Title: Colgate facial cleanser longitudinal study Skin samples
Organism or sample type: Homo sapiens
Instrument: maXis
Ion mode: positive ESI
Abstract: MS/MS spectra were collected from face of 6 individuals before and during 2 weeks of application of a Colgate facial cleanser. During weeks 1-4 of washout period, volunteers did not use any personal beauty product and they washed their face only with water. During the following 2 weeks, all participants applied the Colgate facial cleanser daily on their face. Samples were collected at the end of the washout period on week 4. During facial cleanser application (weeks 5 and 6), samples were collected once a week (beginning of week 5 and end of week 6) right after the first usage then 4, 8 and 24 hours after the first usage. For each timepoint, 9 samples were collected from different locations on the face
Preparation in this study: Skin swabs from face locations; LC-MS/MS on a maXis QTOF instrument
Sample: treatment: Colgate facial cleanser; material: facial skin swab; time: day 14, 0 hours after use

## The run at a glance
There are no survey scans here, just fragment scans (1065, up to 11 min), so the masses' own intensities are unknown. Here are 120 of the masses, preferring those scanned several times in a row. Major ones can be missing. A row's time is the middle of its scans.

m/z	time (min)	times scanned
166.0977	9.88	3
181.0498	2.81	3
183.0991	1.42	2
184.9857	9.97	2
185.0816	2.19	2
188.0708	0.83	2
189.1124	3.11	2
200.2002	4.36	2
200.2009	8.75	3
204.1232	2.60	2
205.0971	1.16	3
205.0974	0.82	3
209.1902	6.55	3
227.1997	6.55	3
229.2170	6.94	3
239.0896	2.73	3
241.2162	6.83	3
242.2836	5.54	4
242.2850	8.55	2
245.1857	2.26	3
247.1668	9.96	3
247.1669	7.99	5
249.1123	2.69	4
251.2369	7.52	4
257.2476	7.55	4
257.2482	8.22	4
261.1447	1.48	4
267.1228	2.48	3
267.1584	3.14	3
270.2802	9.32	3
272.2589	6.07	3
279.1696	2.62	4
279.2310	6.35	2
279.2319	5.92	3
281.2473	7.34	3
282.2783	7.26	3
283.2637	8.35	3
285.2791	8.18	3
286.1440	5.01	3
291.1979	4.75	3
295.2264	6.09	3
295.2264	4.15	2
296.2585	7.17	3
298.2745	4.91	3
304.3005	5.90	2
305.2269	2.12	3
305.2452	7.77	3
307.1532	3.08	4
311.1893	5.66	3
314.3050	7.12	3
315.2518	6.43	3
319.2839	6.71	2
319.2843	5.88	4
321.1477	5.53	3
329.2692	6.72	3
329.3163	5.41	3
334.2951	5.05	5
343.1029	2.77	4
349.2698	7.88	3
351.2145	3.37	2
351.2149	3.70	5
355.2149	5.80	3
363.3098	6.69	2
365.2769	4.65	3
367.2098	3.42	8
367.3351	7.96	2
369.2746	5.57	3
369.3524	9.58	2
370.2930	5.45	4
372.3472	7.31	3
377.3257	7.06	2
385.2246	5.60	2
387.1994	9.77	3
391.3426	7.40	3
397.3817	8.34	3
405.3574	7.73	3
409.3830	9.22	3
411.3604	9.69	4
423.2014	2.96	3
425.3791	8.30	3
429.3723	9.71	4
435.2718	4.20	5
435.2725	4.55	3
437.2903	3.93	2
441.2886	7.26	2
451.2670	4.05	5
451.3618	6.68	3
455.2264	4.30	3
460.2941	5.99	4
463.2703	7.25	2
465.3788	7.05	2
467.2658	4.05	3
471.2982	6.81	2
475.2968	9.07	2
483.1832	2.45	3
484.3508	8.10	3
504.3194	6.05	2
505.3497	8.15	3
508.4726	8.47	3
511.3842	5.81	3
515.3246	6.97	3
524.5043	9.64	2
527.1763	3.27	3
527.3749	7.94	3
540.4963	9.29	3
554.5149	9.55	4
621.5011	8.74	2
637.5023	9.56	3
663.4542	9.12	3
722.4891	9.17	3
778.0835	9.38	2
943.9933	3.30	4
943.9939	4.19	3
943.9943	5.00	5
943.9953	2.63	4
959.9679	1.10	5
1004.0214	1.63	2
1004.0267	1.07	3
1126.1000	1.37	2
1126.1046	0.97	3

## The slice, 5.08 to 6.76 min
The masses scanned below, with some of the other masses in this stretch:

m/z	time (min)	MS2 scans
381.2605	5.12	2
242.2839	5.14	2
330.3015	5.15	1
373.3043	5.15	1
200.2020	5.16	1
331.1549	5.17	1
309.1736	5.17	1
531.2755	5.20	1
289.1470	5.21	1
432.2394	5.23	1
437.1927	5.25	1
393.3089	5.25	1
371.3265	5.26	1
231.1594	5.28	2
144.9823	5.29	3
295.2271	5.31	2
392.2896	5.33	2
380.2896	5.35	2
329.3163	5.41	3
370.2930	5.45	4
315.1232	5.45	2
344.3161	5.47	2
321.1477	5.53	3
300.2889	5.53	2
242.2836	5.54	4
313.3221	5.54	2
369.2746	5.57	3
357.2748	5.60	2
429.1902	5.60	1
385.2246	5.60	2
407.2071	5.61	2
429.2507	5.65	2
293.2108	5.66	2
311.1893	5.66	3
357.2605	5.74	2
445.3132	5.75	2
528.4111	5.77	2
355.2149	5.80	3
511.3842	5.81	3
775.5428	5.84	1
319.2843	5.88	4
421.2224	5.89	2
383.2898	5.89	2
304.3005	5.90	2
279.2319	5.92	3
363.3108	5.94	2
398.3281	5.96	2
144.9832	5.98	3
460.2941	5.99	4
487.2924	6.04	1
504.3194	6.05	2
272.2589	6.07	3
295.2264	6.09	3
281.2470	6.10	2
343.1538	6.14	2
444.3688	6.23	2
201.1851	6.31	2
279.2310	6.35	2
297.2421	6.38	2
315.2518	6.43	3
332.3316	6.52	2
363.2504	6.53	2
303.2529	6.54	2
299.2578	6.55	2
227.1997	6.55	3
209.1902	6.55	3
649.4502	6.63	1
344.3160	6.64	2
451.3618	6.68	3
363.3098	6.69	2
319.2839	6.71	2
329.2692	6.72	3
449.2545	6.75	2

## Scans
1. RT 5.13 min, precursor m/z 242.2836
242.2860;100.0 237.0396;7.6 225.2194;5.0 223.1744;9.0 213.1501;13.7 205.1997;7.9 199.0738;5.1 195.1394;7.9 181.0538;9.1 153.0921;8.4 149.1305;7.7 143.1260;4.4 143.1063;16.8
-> Best ion formula, uncertain: C16H36N+.

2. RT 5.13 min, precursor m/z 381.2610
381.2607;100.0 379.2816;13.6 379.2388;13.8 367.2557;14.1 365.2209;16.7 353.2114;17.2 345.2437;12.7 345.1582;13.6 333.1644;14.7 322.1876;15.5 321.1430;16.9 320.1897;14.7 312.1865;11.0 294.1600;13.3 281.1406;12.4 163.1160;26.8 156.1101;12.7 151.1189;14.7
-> Best ion formula, uncertain: C22H37O5+. This scan alone may not settle the call. Much of the strong signal is not assigned to this ion.

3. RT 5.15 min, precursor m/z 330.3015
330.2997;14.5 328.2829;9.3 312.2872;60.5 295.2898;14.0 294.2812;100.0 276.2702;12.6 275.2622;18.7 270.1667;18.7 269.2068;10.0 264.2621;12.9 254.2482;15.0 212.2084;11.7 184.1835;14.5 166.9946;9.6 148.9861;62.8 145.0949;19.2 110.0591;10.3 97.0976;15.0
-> Best ion formula, uncertain: C19H40NO3+.

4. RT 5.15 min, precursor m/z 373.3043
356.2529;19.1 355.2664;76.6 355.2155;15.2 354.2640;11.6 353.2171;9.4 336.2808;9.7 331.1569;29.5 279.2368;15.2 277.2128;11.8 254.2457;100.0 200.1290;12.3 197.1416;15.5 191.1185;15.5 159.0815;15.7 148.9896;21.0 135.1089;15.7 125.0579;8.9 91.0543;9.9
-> C20H41N2O4+; most likely C20H40N2O4 as [M+H]+. No structure assigned.

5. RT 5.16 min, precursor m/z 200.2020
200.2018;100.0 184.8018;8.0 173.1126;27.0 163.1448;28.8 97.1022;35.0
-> Best ion formula, uncertain: C12H26NO+.

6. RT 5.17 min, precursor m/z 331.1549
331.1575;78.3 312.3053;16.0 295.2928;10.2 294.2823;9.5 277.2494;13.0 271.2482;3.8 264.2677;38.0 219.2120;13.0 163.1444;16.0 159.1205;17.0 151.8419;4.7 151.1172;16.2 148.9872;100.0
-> Best ion formula, uncertain: C14H28NaO5S+. (p = 0.52).
Peak assignments: 331.1575: precursor; 159.1205: C9H19S+; 148.9872: C2H6NaO4S+
Chance of each structure for C14H28O5S [M+Na]+: 2-dodecanoyloxyethanesulfonic acid, CCCCCCCCCCCC(=O)OCCS(=O)(=O)O (0.46); none of these (0.54)

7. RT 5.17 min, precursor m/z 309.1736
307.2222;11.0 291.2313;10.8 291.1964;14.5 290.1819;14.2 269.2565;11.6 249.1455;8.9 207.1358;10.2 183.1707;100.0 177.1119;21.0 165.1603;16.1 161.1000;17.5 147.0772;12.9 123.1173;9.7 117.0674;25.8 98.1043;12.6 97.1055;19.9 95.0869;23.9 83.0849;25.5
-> Best ion formula, uncertain: C14H29O5S+. Much of the strong signal is not assigned to this ion.

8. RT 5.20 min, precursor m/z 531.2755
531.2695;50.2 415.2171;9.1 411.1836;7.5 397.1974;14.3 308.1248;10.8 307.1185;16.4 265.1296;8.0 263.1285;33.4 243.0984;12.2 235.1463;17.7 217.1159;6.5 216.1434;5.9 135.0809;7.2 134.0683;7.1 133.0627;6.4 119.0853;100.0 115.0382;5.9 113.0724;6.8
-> Small ions: 135.0809 C9H11O+, 119.0853 C9H11+. Formula: undetermined. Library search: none.

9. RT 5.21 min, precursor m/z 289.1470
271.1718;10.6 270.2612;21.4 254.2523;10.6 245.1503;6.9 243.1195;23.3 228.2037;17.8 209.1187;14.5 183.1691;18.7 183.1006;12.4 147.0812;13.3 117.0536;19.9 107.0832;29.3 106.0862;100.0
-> Small ions: 117.0536 C5H9O3+, 106.0862 C4H12NO2+. Formula: undetermined. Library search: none.

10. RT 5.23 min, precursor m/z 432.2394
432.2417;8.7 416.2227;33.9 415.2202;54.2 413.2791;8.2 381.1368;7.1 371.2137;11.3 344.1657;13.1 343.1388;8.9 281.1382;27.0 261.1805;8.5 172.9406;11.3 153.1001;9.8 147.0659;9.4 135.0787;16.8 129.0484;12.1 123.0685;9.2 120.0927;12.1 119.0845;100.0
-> C24H34NO6+; most likely C24H30O6 as [M+NH4]+. No structure assigned. This scan alone may not settle the call. (p = 0.86).
Peak assignments: 432.2417: precursor; 344.1657: C23H22NO2+; 281.1382: C15H21O5+; 147.0659: C6H11O4+; 119.0845: C9H11+
Chance of each structure for C24H30O6 [M+NH4]+: CCc1ccc(C2OC3COC(c4ccc(CC)cc4)OC3C(C(O)CO)O2)cc1 (0.06); Dimethyldibenzylidene sorbitol, Cc1ccc(C2OC3COC(c4ccc(C)c(C)c4)OC3C(C(O)CO)O2)cc1C (0.05); Cc1ccc(C2OCC(C3OC(c4ccc(C)c(C)c4)OC3C(O)CO)O2)cc1C (0.05); Cc1ccc(C2OCC(C(O)C(O)C3COC(c4ccc(C)c(C)c4)O3)O2)cc1C (0.04); Cc1cc(C)cc(C2OC3COC(c4cc(C)cc(C)c4)OC3C(C(O)CO)O2)c1 (0.03); none of these (0.77)

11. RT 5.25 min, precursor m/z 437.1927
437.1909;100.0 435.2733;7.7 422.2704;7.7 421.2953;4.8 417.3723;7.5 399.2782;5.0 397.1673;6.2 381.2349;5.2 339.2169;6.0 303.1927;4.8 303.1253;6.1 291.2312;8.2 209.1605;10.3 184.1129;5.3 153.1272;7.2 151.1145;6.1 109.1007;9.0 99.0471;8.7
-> Appears at about the same time as scan 10, and the two masses fit one molecule, C24H30O6, as [M+NH4]+ there and [M+Na]+ here. The ion is then C24H30NaO6+.

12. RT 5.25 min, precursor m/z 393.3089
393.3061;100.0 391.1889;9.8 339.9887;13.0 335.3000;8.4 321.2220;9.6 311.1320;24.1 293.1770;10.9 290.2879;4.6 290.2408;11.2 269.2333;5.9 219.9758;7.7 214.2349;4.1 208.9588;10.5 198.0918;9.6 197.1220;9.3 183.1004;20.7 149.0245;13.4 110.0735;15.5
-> Best ion formula, uncertain: C21H42N2NaO3+. This scan alone may not settle the call.

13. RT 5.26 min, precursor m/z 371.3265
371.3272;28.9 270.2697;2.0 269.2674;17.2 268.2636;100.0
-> Best ion formula, uncertain: C21H43N2O3+. (p = 0.77).
Peak assignments: 371.3272: precursor; 268.2636: C17H34NO+

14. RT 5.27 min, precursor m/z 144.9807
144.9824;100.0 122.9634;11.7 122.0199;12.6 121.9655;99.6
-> Best ion formula, uncertain: C2H7ClO3P+. Much of the strong signal is not assigned to this ion.

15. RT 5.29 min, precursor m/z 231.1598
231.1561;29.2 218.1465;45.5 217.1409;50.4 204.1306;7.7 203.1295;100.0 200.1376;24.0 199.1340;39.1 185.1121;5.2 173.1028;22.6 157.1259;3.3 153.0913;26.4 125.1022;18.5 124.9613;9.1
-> Best ion formula, uncertain: C12H23O4+. This scan alone may not settle the call.

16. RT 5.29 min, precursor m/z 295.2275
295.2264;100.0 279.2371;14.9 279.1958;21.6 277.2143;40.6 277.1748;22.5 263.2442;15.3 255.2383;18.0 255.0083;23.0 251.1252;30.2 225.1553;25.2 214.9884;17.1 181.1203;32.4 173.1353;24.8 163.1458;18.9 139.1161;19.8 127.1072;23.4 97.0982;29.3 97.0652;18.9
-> Ion formula C18H31O3+; adduct and structure open. Much of the strong signal is not assigned to this ion.

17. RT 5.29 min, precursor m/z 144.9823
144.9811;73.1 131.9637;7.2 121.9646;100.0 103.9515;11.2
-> Likely inorganic or metal-containing ion. (p = 0.80)

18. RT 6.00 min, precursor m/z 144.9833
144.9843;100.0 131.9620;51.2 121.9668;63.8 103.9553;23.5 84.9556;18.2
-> Probably not a sample metabolite as such: chromium adduct ion, CrC2H7NO3+. (p = 0.86)

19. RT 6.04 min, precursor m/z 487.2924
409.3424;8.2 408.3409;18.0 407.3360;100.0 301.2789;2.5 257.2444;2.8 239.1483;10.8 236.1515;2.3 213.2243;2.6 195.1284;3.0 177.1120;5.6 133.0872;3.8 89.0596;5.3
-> Best ion formula, uncertain: C30H44ClO3+. This scan alone may not settle the call. Much of the strong signal is not assigned to this ion.

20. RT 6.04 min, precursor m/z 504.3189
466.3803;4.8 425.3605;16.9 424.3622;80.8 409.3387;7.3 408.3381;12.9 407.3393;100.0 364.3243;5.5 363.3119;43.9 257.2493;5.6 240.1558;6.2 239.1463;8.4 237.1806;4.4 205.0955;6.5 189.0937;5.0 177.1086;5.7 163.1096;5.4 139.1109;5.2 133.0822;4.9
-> Tentatively C12-alkyl-5-ethoxy-sulfate, CCCCCCCCCCCCOCCOCCOCCOCCOCCOS(=O)(=O)O or a related isomer (C22H46O9S, [M+NH4]+). (p = 0.58).
Peak assignments: 407.3393: C22H47O6+ (loss of H3NO3S); 363.3119: C20H43O5+; 239.1463: C14H23OS+; 189.0937: C9H17O2S+; 139.1109: C9H15O+

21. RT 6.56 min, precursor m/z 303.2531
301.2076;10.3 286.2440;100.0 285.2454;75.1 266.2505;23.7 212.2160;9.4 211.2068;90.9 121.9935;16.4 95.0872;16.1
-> Ion formula C17H35O4+; adduct and structure open. This scan alone may not settle the call.

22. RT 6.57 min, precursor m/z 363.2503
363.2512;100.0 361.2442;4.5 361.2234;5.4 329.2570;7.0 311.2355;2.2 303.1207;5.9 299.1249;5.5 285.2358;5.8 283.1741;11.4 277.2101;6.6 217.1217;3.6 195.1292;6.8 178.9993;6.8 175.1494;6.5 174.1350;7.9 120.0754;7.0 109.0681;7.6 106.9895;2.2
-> Best ion formula, uncertain: C20H36NaO4+. This scan alone may not settle the call.

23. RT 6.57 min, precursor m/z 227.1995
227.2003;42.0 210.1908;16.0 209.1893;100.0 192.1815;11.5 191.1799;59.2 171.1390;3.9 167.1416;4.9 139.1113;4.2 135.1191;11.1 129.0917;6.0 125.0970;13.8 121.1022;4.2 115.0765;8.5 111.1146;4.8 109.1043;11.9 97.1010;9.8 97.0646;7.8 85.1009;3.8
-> Tentatively delta-Tetradecalactone, CCCCCCCCCC1CCCC(=O)O1 or a related isomer (C14H26O2, [M+H]+). (p = 0.51).
Peak assignments: 227.2003: precursor; 209.1893: C14H25O+ (loss of H2O); 191.1799: C14H23+ (loss of 2 H2O); 167.1416: C11H19O+ (loss of C3H8O); 139.1113: C9H15O+ (loss of C5H12O); 129.0917: C7H13O2+ (loss of C7H14); 125.0970: C8H13O+; 121.1022: C9H13+; 97.1010: C7H13+; 97.0646: C6H9O+
Chance of each structure for C14H26O2 [M+H]+: delta-Tetradecalactone, CCCCCCCCCC1CCCC(=O)O1 (0.36); gamma-Tetradecalactone, CCCCCCCCCCC1CCC(=O)O1 (0.07); 8-heptyloxocan-2-one, CCCCCCCC1CCCCCC(=O)O1 (0.04); none of these (0.53)

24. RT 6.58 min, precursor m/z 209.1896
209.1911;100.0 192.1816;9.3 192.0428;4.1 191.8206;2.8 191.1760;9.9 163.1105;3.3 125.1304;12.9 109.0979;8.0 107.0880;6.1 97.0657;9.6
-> Comes out with scan 23, and the two masses fit one molecule, C14H26O2, as [M+H]+ there and [M+H-H2O]+ here. The ion is then C14H25O+.

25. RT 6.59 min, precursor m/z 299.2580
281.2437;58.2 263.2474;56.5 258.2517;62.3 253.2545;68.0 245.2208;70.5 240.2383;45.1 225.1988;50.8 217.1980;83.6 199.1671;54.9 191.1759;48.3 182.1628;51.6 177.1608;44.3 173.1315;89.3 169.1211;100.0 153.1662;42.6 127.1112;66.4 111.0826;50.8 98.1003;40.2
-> Precursor loses CH2O2 to 253.2545. Formula: undetermined. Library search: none.

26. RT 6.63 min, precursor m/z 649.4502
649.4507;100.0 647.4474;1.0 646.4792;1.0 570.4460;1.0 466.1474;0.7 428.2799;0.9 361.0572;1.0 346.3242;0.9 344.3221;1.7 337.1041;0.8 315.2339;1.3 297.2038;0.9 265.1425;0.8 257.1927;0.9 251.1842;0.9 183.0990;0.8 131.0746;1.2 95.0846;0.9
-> Best ion formula, uncertain: C32H66NaO11+. This ion alone may not settle the call.

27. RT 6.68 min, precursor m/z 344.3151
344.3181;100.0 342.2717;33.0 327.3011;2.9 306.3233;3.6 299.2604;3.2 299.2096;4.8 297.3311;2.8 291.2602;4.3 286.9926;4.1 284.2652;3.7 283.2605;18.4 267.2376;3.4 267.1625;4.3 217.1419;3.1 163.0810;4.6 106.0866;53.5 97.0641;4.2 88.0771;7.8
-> C20H42NO3+; most likely C20H41NO3 as [M+H]+. No structure assigned. (p = 0.90).
Peak assignments: 344.3181: precursor; 283.2605: C18H35O2+ (loss of C2H7NO); 106.0866: C4H12NO2+; 97.0641: C6H9O+
Chance of each structure for C20H41NO3 [M+H]+: N,N-bis(2-hydroxyethyl)hexadecanamide, CCCCCCCCCCCCCCCC(=O)N(CCO)CCO (0.38); none of these (0.62)

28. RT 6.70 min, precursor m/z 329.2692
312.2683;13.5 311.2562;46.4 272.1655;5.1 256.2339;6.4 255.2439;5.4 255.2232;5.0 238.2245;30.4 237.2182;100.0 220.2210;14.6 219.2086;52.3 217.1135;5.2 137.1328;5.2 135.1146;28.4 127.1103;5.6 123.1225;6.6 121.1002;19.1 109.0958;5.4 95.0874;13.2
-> Ion formula C19H37O4+; adduct and structure open. This scan alone may not settle the call. Much of the strong signal is not assigned to this ion.

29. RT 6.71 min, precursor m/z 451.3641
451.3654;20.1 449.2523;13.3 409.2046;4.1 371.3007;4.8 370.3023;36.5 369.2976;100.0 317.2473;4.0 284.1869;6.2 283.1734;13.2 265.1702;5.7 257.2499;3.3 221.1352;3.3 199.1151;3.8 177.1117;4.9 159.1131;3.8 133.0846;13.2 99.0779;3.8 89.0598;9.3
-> C24H51O7+; most likely C24H50O7 as [M+H]+. No structure assigned. This scan alone may not settle the call. (p = 0.91).
Peak assignments: 451.3654: precursor; 369.2976: C22H41O4+; 283.1734: C12H27O7+

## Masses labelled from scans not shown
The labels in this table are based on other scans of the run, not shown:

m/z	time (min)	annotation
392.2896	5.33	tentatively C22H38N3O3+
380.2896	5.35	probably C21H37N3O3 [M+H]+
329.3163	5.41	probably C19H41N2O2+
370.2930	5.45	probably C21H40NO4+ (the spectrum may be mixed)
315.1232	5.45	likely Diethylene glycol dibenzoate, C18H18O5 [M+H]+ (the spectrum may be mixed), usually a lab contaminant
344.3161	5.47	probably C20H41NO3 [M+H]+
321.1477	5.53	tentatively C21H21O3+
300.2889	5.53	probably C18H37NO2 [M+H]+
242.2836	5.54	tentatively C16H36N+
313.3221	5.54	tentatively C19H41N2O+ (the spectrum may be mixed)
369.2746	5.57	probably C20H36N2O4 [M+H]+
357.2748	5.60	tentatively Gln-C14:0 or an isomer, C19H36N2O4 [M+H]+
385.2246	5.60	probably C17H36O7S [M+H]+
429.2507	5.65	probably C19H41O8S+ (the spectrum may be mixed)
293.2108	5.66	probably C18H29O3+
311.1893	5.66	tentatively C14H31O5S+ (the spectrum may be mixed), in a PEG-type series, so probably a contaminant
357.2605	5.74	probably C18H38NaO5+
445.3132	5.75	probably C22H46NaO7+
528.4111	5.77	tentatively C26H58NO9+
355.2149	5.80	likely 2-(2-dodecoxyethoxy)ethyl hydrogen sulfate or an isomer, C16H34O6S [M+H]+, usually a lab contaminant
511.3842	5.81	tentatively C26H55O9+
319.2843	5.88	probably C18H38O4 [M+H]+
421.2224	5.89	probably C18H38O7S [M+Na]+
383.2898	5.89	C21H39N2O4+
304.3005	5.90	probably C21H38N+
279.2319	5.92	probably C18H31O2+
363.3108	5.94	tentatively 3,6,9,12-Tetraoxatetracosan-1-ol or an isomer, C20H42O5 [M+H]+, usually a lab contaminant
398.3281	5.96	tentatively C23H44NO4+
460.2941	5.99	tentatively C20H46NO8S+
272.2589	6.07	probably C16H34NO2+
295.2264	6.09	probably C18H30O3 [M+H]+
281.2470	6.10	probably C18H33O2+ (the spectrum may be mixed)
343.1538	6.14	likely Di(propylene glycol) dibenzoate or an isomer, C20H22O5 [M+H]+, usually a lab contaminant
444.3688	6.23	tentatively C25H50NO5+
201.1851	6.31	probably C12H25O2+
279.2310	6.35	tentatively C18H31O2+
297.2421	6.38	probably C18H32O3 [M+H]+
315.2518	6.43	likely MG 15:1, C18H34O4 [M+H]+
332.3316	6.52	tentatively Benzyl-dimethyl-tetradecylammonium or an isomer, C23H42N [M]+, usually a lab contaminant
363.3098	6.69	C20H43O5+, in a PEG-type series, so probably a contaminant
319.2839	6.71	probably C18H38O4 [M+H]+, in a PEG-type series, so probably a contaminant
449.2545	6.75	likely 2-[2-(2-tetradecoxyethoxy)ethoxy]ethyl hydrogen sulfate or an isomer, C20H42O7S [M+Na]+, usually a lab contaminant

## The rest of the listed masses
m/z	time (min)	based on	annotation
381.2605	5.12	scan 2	tentatively C22H37O5+ (the spectrum may be mixed)
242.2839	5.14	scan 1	tentatively C16H36N+
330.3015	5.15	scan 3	tentatively C19H40NO3+
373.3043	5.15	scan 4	probably C20H40N2O4 [M+H]+
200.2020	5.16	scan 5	tentatively C12H26NO+
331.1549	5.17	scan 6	tentatively C14H28NaO5S+
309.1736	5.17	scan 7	tentatively C14H29O5S+ (the spectrum may be mixed)
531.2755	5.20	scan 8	unknown
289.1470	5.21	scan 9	unknown
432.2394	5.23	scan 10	probably C24H30O6 [M+NH4]+
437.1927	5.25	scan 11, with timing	probably [M+Na]+ of the molecule that gives 432.2394 (C24H30O6)
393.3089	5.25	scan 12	tentatively C21H42N2NaO3+
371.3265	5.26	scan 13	tentatively C21H43N2O3+
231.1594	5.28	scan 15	tentatively C12H23O4+
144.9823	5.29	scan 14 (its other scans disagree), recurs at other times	tentatively C2H7ClO3P+ (the spectrum may be mixed) (perhaps background, or a peak's tail)
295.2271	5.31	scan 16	probably C18H31O3+ (the spectrum may be mixed)
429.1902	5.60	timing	probably [M+2Na-H]+ of the molecule that gives 385.2246 (C17H36O7S)
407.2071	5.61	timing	probably [M+Na]+ of the molecule that gives 385.2246 (C17H36O7S)
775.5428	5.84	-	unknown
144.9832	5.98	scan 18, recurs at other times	probably a chromium adduct ion (perhaps background, or a peak's tail)
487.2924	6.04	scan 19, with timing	tentatively C30H44ClO3+ (the spectrum may be mixed), though it may just be [M+H]+ of the molecule that gives 504.3194 (tentatively C12-alkyl-5-ethoxy-sulfate or an isomer), usually a lab contaminant
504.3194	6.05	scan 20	tentatively C12-alkyl-5-ethoxy-sulfate or an isomer, C22H46O9S [M+NH4]+, usually a lab contaminant
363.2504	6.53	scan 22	tentatively C20H36NaO4+
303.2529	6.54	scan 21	probably C17H35O4+
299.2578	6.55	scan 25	unknown
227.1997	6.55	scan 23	tentatively delta-Tetradecalactone or an isomer, C14H26O2 [M+H]+
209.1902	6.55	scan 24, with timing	probably [M+H-H2O]+ of the molecule that gives 227.1997 (tentatively delta-Tetradecalactone or an isomer)
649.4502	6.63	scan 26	tentatively C32H66NaO11+
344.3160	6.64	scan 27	probably C20H41NO3 [M+H]+
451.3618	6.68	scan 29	probably C24H50O7 [M+H]+, in a PEG-type series, so probably a contaminant
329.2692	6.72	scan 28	probably C19H37O4+ (the spectrum may be mixed)

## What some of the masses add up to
- At 5.23 min, 2 masses probably come from one molecule, C24H30O6: 432.2394 [M+NH4]+ and 437.1927 [M+Na]+.
- At 5.60 min, 3 masses probably come from one molecule, C17H36O7S: 385.2246 [M+H]+, 407.2071 [M+Na]+ and 429.1902 [M+2Na-H]+.
- At 6.55 min, 2 masses probably come from one molecule, tentatively delta-Tetradecalactone or an isomer (C14H26O2): 227.1997 [M+H]+ and 209.1902 [M+H-H2O]+.